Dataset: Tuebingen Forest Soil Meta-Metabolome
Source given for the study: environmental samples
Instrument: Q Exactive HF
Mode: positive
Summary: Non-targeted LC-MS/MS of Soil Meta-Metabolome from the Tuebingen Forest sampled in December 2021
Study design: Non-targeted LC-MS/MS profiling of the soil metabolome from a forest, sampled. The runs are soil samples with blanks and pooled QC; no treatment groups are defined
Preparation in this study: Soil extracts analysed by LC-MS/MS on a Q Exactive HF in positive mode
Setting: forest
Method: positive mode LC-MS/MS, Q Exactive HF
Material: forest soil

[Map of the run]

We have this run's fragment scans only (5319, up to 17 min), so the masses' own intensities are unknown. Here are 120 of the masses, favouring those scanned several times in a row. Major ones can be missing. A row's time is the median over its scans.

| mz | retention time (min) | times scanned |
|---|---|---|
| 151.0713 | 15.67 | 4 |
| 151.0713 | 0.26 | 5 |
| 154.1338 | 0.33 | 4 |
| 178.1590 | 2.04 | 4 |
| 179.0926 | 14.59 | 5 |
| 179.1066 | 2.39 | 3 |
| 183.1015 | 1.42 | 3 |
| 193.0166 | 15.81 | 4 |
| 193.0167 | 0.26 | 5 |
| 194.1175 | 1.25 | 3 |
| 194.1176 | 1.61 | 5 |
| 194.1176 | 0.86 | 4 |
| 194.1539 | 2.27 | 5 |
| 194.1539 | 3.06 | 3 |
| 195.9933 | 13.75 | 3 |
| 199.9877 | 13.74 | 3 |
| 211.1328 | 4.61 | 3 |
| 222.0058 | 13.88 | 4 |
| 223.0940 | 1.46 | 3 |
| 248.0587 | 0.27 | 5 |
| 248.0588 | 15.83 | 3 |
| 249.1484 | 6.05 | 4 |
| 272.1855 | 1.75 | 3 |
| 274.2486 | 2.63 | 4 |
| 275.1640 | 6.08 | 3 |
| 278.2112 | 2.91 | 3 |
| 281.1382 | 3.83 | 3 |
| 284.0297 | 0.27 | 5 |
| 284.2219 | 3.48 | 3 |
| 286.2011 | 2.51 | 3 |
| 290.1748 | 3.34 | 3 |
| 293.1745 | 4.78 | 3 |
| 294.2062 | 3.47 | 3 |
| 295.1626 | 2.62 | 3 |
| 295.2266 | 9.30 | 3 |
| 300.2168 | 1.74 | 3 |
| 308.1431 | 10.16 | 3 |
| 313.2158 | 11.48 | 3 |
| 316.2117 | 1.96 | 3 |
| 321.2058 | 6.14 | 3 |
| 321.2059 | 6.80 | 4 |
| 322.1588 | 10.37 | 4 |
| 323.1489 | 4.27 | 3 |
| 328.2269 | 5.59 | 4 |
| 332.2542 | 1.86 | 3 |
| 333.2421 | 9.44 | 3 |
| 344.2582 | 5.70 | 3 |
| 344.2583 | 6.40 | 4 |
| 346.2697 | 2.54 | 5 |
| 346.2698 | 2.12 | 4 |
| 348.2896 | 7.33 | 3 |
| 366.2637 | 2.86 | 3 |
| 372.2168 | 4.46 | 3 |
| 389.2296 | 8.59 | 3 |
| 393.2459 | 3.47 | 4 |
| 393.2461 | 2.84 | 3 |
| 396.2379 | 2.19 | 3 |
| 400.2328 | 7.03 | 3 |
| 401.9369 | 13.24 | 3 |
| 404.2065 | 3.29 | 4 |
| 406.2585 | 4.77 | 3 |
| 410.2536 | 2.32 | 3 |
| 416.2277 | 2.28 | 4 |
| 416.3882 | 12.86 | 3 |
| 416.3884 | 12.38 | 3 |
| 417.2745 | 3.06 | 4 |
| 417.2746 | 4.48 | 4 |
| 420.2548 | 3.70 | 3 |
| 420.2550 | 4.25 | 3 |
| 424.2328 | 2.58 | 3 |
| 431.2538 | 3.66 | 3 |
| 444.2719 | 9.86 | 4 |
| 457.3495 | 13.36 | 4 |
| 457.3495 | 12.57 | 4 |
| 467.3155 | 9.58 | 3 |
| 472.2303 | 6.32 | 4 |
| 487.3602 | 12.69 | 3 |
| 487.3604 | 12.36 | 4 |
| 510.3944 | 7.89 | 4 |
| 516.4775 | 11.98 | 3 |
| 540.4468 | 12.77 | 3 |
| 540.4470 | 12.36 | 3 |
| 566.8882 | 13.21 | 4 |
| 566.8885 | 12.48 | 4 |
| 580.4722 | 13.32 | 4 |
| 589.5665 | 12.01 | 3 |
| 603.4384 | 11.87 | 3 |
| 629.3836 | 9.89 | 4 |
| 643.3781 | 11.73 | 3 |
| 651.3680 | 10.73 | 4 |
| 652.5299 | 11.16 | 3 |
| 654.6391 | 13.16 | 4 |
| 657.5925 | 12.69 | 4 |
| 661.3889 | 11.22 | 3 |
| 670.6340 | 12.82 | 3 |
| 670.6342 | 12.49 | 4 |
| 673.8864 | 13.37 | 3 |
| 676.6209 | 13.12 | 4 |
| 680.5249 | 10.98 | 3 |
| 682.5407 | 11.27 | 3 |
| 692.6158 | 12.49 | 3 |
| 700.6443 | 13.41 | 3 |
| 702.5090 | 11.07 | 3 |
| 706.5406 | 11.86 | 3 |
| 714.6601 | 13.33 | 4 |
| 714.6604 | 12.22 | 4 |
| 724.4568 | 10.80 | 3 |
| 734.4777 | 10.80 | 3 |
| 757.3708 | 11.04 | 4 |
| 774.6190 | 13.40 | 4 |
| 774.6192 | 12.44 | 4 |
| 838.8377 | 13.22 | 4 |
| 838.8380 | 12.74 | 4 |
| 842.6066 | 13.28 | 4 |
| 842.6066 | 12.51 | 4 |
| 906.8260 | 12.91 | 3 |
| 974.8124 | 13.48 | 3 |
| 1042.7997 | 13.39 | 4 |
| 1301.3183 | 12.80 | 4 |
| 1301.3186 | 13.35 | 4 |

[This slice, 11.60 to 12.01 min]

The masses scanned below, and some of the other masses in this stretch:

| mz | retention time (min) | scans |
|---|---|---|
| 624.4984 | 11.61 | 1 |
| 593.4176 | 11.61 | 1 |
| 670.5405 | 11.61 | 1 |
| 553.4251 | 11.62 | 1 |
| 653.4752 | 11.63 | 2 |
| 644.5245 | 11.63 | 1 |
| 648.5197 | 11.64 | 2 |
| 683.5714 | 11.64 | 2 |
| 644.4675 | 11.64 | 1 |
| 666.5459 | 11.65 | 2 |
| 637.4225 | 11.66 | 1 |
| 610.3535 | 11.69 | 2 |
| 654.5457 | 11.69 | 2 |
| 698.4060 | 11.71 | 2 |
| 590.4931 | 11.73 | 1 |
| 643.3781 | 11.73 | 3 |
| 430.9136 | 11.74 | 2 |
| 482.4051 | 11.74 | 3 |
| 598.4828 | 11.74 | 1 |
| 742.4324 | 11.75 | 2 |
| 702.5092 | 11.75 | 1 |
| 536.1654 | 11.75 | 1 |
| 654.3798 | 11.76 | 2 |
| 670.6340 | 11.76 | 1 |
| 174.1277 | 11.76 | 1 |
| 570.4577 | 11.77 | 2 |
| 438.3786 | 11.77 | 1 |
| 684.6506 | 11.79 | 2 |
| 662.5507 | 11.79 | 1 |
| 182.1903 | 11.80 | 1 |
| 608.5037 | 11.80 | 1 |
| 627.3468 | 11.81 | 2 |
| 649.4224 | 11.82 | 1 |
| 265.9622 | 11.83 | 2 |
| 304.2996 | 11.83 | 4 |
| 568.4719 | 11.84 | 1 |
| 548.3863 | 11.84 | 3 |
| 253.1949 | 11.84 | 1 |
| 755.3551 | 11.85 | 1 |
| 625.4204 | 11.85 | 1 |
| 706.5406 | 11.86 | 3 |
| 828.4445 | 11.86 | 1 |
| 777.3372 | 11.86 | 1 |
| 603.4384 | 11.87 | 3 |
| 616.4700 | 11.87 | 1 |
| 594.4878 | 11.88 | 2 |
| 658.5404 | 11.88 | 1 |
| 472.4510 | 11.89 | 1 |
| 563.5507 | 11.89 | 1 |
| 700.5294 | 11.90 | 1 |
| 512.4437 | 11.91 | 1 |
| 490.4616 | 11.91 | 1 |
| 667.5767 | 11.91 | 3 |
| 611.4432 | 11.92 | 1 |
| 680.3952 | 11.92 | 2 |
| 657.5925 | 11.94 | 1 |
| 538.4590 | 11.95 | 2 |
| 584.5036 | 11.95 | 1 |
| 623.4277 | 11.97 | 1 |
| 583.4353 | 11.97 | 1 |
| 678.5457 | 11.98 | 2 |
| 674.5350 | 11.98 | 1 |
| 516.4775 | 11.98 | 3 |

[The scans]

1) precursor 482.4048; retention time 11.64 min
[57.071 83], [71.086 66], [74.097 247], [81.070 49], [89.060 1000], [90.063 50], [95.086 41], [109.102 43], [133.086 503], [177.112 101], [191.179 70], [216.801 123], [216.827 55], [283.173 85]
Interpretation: The ion is C25H56NO7+. Confidence 0.95. Likely class: Organooxygen compounds.

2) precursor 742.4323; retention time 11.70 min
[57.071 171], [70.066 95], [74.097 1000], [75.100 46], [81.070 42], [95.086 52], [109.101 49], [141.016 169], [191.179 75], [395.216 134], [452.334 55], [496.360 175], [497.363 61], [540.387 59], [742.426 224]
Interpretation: By mass alone: 95.086 C7H11+, 74.097 C4H12N+, 70.066 C4H8N+. Formula: undetermined. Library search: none.

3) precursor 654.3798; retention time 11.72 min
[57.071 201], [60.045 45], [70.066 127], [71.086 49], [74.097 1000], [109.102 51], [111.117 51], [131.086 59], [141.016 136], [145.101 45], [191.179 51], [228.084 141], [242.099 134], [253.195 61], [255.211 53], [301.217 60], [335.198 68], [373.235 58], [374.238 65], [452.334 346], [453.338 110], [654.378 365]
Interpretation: By mass alone: 111.117 C8H15+, 109.102 C8H13+, 74.097 C4H12N+, 70.066 C4H8N+. Formula: undetermined. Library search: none.

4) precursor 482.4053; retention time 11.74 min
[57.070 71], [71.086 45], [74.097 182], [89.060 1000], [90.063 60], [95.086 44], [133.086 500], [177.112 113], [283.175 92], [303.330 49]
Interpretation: Ion C25H56NO7+, likely [M+NH4]+ of C25H52O7; structure open. Confidence 0.92. Likely class: Organooxygen compounds.
Structure candidates for C25H52O7 [M+NH4]+, most likely first:
  21% CCCCCCCCCCCCCOCCOCCOCCOCCOCCOCCO
  12% CCCCCCCCCCCC(C)OCCOCCOCCOCCOCCOCCO (in silico)
  3% CC(C)CCCCCCCCCCOCCOCCOCCOCCOCCOCCO
  64% something else

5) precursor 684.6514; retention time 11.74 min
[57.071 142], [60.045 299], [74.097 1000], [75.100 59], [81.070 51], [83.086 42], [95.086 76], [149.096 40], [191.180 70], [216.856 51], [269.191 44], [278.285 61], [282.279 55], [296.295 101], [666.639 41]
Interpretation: Ion C42H86NO5+, likely [M+H]+ of C42H85NO5; structure open. Confidence 0.96.

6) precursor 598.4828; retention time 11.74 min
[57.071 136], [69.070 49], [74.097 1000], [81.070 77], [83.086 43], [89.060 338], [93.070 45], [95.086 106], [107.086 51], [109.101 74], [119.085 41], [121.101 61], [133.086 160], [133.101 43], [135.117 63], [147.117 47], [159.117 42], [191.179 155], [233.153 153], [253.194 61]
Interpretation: The ion is C38H64NO4+. Confidence 0.99.

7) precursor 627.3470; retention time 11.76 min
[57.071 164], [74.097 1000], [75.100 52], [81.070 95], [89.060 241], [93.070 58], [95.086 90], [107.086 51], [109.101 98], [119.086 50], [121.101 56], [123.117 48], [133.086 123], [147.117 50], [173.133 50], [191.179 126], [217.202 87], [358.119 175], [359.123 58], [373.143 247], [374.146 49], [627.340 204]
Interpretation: By mass alone: 109.101 C8H13+, 95.086 C7H11+, 89.060 C4H9O2+, 81.070 C6H9+, 74.097 C4H12N+. Formula: undetermined. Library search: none.

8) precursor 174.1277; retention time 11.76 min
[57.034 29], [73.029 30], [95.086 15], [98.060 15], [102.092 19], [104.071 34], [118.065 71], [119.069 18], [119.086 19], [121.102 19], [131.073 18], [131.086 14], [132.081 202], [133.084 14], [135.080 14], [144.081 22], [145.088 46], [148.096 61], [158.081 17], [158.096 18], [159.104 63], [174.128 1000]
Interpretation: Ion C12H16N+, likely [M+H]+ of C12H15N; structure open. Confidence 0.94.
Structure candidates for C12H15N [M+H]+, most likely first:
  34% 2,2,4-Trimethyl-1,2-dihydroquinoline, CC1=CC(C)(C)Nc2ccccc21
  3% CC1Cc2cccc3c2N1C(C)C3
  63% something else

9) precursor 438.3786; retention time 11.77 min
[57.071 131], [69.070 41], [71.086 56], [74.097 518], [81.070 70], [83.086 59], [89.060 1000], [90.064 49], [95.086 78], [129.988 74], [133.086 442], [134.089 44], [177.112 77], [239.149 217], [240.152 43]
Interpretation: The ion is C23H52NO6+. Confidence 0.97. Likely class: Organooxygen compounds.

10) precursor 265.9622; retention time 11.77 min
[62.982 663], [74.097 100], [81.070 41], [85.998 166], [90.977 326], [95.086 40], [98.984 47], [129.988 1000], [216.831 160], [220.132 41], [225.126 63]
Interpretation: Reads as inorganic or metal-containing ion. Confidence 0.80.

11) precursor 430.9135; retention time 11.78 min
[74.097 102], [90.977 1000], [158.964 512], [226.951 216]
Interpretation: Reads as salt cluster ion. Confidence 0.84.

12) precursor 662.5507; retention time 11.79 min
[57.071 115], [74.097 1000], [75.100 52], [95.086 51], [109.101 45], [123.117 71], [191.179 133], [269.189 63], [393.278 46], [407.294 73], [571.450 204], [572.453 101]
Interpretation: By mass alone: 95.086 C7H11+, 74.097 C4H12N+. Formula: undetermined. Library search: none.

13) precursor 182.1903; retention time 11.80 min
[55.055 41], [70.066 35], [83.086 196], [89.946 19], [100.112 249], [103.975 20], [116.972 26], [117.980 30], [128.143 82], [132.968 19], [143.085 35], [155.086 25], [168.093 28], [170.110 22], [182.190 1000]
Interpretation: The ion is C12H24N+. Confidence 1.00. Likely class: Organonitrogen compounds.

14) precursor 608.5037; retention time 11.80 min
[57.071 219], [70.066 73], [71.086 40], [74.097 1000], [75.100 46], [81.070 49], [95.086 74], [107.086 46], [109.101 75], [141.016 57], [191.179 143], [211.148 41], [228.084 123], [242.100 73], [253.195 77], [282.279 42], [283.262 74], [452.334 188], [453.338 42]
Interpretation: The ion is C40H66NO3+. Confidence 0.93.

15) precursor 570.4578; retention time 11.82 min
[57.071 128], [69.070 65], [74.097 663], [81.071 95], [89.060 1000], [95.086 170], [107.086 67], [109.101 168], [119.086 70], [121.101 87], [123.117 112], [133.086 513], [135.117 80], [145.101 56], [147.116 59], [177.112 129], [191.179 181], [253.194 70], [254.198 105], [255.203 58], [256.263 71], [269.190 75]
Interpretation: Best ion formula, uncertain: C29H64NO9+. Confidence 0.81. Likely class: Organooxygen compounds. A better scan would help confirm this.

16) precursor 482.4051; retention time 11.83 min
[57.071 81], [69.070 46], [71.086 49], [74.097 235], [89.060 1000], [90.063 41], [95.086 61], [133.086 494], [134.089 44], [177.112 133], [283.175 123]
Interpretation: The ion is C25H56NO7+. Confidence 0.95. Likely class: Organooxygen compounds.

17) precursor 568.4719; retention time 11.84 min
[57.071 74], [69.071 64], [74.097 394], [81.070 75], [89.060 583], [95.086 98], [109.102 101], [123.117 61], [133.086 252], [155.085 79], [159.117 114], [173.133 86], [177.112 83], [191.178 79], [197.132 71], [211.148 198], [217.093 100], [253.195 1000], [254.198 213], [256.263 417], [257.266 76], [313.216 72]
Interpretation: By mass alone: 109.102 C8H13+, 95.086 C7H11+, 89.060 C4H9O2+, 81.070 C6H9+, 74.097 C4H12N+. Formula: undetermined. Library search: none.

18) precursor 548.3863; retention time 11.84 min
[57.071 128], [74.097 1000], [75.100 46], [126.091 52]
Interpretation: By mass alone: 74.097 C4H12N+. Tentative formulas, best first: C32H55NO4P+ 0.21. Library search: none.

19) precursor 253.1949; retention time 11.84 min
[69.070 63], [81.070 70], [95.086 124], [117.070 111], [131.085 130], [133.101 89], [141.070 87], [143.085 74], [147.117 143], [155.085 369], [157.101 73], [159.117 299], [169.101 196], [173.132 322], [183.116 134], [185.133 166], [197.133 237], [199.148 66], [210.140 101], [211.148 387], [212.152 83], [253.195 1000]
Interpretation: The ion is C19H25+. Confidence 1.00.

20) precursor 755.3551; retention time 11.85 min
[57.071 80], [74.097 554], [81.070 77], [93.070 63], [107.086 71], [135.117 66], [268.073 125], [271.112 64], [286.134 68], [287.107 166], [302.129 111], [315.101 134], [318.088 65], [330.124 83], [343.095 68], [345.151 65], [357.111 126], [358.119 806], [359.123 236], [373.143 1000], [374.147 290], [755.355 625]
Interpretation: By mass alone: 107.086 C8H11+, 93.070 C7H9+, 81.070 C6H9+, 74.097 C4H12N+. Formula: undetermined. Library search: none.

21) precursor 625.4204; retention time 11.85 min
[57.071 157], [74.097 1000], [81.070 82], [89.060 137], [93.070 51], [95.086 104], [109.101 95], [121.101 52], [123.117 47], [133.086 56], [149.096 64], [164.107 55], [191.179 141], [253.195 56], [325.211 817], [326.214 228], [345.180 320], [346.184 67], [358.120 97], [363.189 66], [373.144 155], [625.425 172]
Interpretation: By mass alone: 109.101 C8H13+, 95.086 C7H11+, 89.060 C4H9O2+, 81.070 C6H9+, 74.097 C4H12N+. Formula: undetermined. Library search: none.

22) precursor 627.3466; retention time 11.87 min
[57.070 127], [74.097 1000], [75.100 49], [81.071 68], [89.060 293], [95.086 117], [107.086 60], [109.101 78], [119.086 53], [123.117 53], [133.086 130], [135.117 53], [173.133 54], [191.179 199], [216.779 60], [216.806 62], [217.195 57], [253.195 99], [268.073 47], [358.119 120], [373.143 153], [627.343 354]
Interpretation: By mass alone: 109.101 C8H13+, 107.086 C8H11+, 95.086 C7H11+, 89.060 C4H9O2+, 74.097 C4H12N+. Formula: undetermined. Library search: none.

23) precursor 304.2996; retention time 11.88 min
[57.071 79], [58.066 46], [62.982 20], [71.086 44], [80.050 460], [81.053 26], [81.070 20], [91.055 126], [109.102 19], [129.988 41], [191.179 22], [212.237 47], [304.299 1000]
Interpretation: Likely Cetylpyridinium, CCCCCCCCCCCCCCCC[n+]1ccccc1 or a close isomer (C21H38N, [M]+). Confidence 0.89. Likely class: Pyridines and derivatives.

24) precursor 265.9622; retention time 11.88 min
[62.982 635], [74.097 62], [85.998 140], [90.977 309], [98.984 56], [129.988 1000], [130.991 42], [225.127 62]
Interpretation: Reads as inorganic or metal-containing ion. Confidence 0.80.

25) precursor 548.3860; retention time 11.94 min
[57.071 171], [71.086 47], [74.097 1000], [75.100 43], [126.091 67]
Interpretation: By mass alone: 126.091 C7H12NO+, 74.097 C4H12N+. Tentative formulas, best first: C32H55NO4P+ 0.23. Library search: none.

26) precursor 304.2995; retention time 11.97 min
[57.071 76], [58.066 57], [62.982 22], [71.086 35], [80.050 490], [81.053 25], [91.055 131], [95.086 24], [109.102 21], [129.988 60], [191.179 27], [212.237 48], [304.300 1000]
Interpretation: Likely Cetylpyridinium, CCCCCCCCCCCCCCCC[n+]1ccccc1 or a close isomer (C21H38N, [M]+). Confidence 0.90. Likely class: Pyridines and derivatives.

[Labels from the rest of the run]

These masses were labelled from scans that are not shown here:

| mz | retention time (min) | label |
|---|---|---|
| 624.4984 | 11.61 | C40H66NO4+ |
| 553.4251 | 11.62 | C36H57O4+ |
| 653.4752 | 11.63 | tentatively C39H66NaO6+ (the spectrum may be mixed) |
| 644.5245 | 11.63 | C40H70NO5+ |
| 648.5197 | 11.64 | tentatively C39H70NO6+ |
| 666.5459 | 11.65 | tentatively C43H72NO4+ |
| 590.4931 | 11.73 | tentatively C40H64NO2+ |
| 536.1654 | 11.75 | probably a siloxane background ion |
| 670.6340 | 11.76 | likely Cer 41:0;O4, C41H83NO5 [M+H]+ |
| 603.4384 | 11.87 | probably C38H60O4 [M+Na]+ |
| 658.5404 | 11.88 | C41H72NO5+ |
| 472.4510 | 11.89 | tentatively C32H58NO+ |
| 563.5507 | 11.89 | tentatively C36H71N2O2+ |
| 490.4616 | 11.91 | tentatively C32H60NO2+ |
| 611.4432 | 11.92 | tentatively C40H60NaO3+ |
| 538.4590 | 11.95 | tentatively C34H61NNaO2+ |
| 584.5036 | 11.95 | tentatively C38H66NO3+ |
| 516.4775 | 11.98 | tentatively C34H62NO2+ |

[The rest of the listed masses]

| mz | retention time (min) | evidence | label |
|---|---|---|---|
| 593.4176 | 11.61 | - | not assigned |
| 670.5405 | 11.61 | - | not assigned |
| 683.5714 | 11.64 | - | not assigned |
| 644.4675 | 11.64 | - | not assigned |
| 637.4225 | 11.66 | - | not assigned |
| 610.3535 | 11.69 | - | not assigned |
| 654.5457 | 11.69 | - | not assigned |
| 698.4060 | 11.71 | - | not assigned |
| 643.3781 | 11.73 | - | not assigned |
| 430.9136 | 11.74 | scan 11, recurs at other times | probably a salt cluster ion (perhaps background, or a peak's tail) |
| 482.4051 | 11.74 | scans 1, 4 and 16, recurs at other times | probably C25H52O7 [M+NH4]+ (perhaps background, or a peak's tail) |
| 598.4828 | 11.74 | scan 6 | C38H64NO4+ |
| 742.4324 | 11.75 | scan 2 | not assigned |
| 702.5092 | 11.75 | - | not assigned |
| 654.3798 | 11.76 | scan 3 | not assigned |
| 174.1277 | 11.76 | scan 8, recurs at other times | probably C12H15N [M+H]+ (perhaps background, or a peak's tail) |
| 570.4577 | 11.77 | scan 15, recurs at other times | tentatively C29H64NO9+ (perhaps background, or a peak's tail) |
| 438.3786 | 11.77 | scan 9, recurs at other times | C23H52NO6+ (perhaps background, or a peak's tail) |
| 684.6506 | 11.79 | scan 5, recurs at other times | probably C42H85NO5 [M+H]+ (perhaps background, or a peak's tail) |
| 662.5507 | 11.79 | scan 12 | not assigned |
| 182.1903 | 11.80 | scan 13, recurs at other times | C12H24N+ (perhaps background, or a peak's tail) |
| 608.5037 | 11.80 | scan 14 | C40H66NO3+ |
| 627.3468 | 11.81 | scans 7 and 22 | not assigned |
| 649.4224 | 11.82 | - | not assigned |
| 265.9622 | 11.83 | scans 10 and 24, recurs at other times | probably an inorganic or metal-containing ion (perhaps background, or a peak's tail) |
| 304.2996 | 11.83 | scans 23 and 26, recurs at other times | likely Cetylpyridinium or an isomer, C21H38N [M]+, usually a lab contaminant (perhaps background, or a peak's tail) |
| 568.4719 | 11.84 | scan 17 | not assigned |
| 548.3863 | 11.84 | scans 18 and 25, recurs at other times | not assigned (perhaps background, or a peak's tail) |
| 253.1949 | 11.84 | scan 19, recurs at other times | C19H25+ (perhaps background, or a peak's tail) |
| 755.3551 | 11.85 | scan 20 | not assigned |
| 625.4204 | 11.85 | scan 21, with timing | probably [M+2Na-H]+ of the molecule that gives 603.4384 (C38H60O4) |
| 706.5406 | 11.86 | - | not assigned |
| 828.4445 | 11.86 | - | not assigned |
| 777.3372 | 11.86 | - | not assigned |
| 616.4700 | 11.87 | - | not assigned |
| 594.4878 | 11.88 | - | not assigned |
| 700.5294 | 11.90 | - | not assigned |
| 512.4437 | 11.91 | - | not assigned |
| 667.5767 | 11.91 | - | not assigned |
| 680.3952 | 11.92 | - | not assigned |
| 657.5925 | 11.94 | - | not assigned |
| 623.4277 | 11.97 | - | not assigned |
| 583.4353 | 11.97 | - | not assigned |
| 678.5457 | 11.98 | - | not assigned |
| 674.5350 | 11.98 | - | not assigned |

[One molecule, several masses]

- At 11.87 min, 2 masses probably come from one molecule, C38H60O4: 603.4384 [M+Na]+ and 625.4204 [M+2Na-H]+.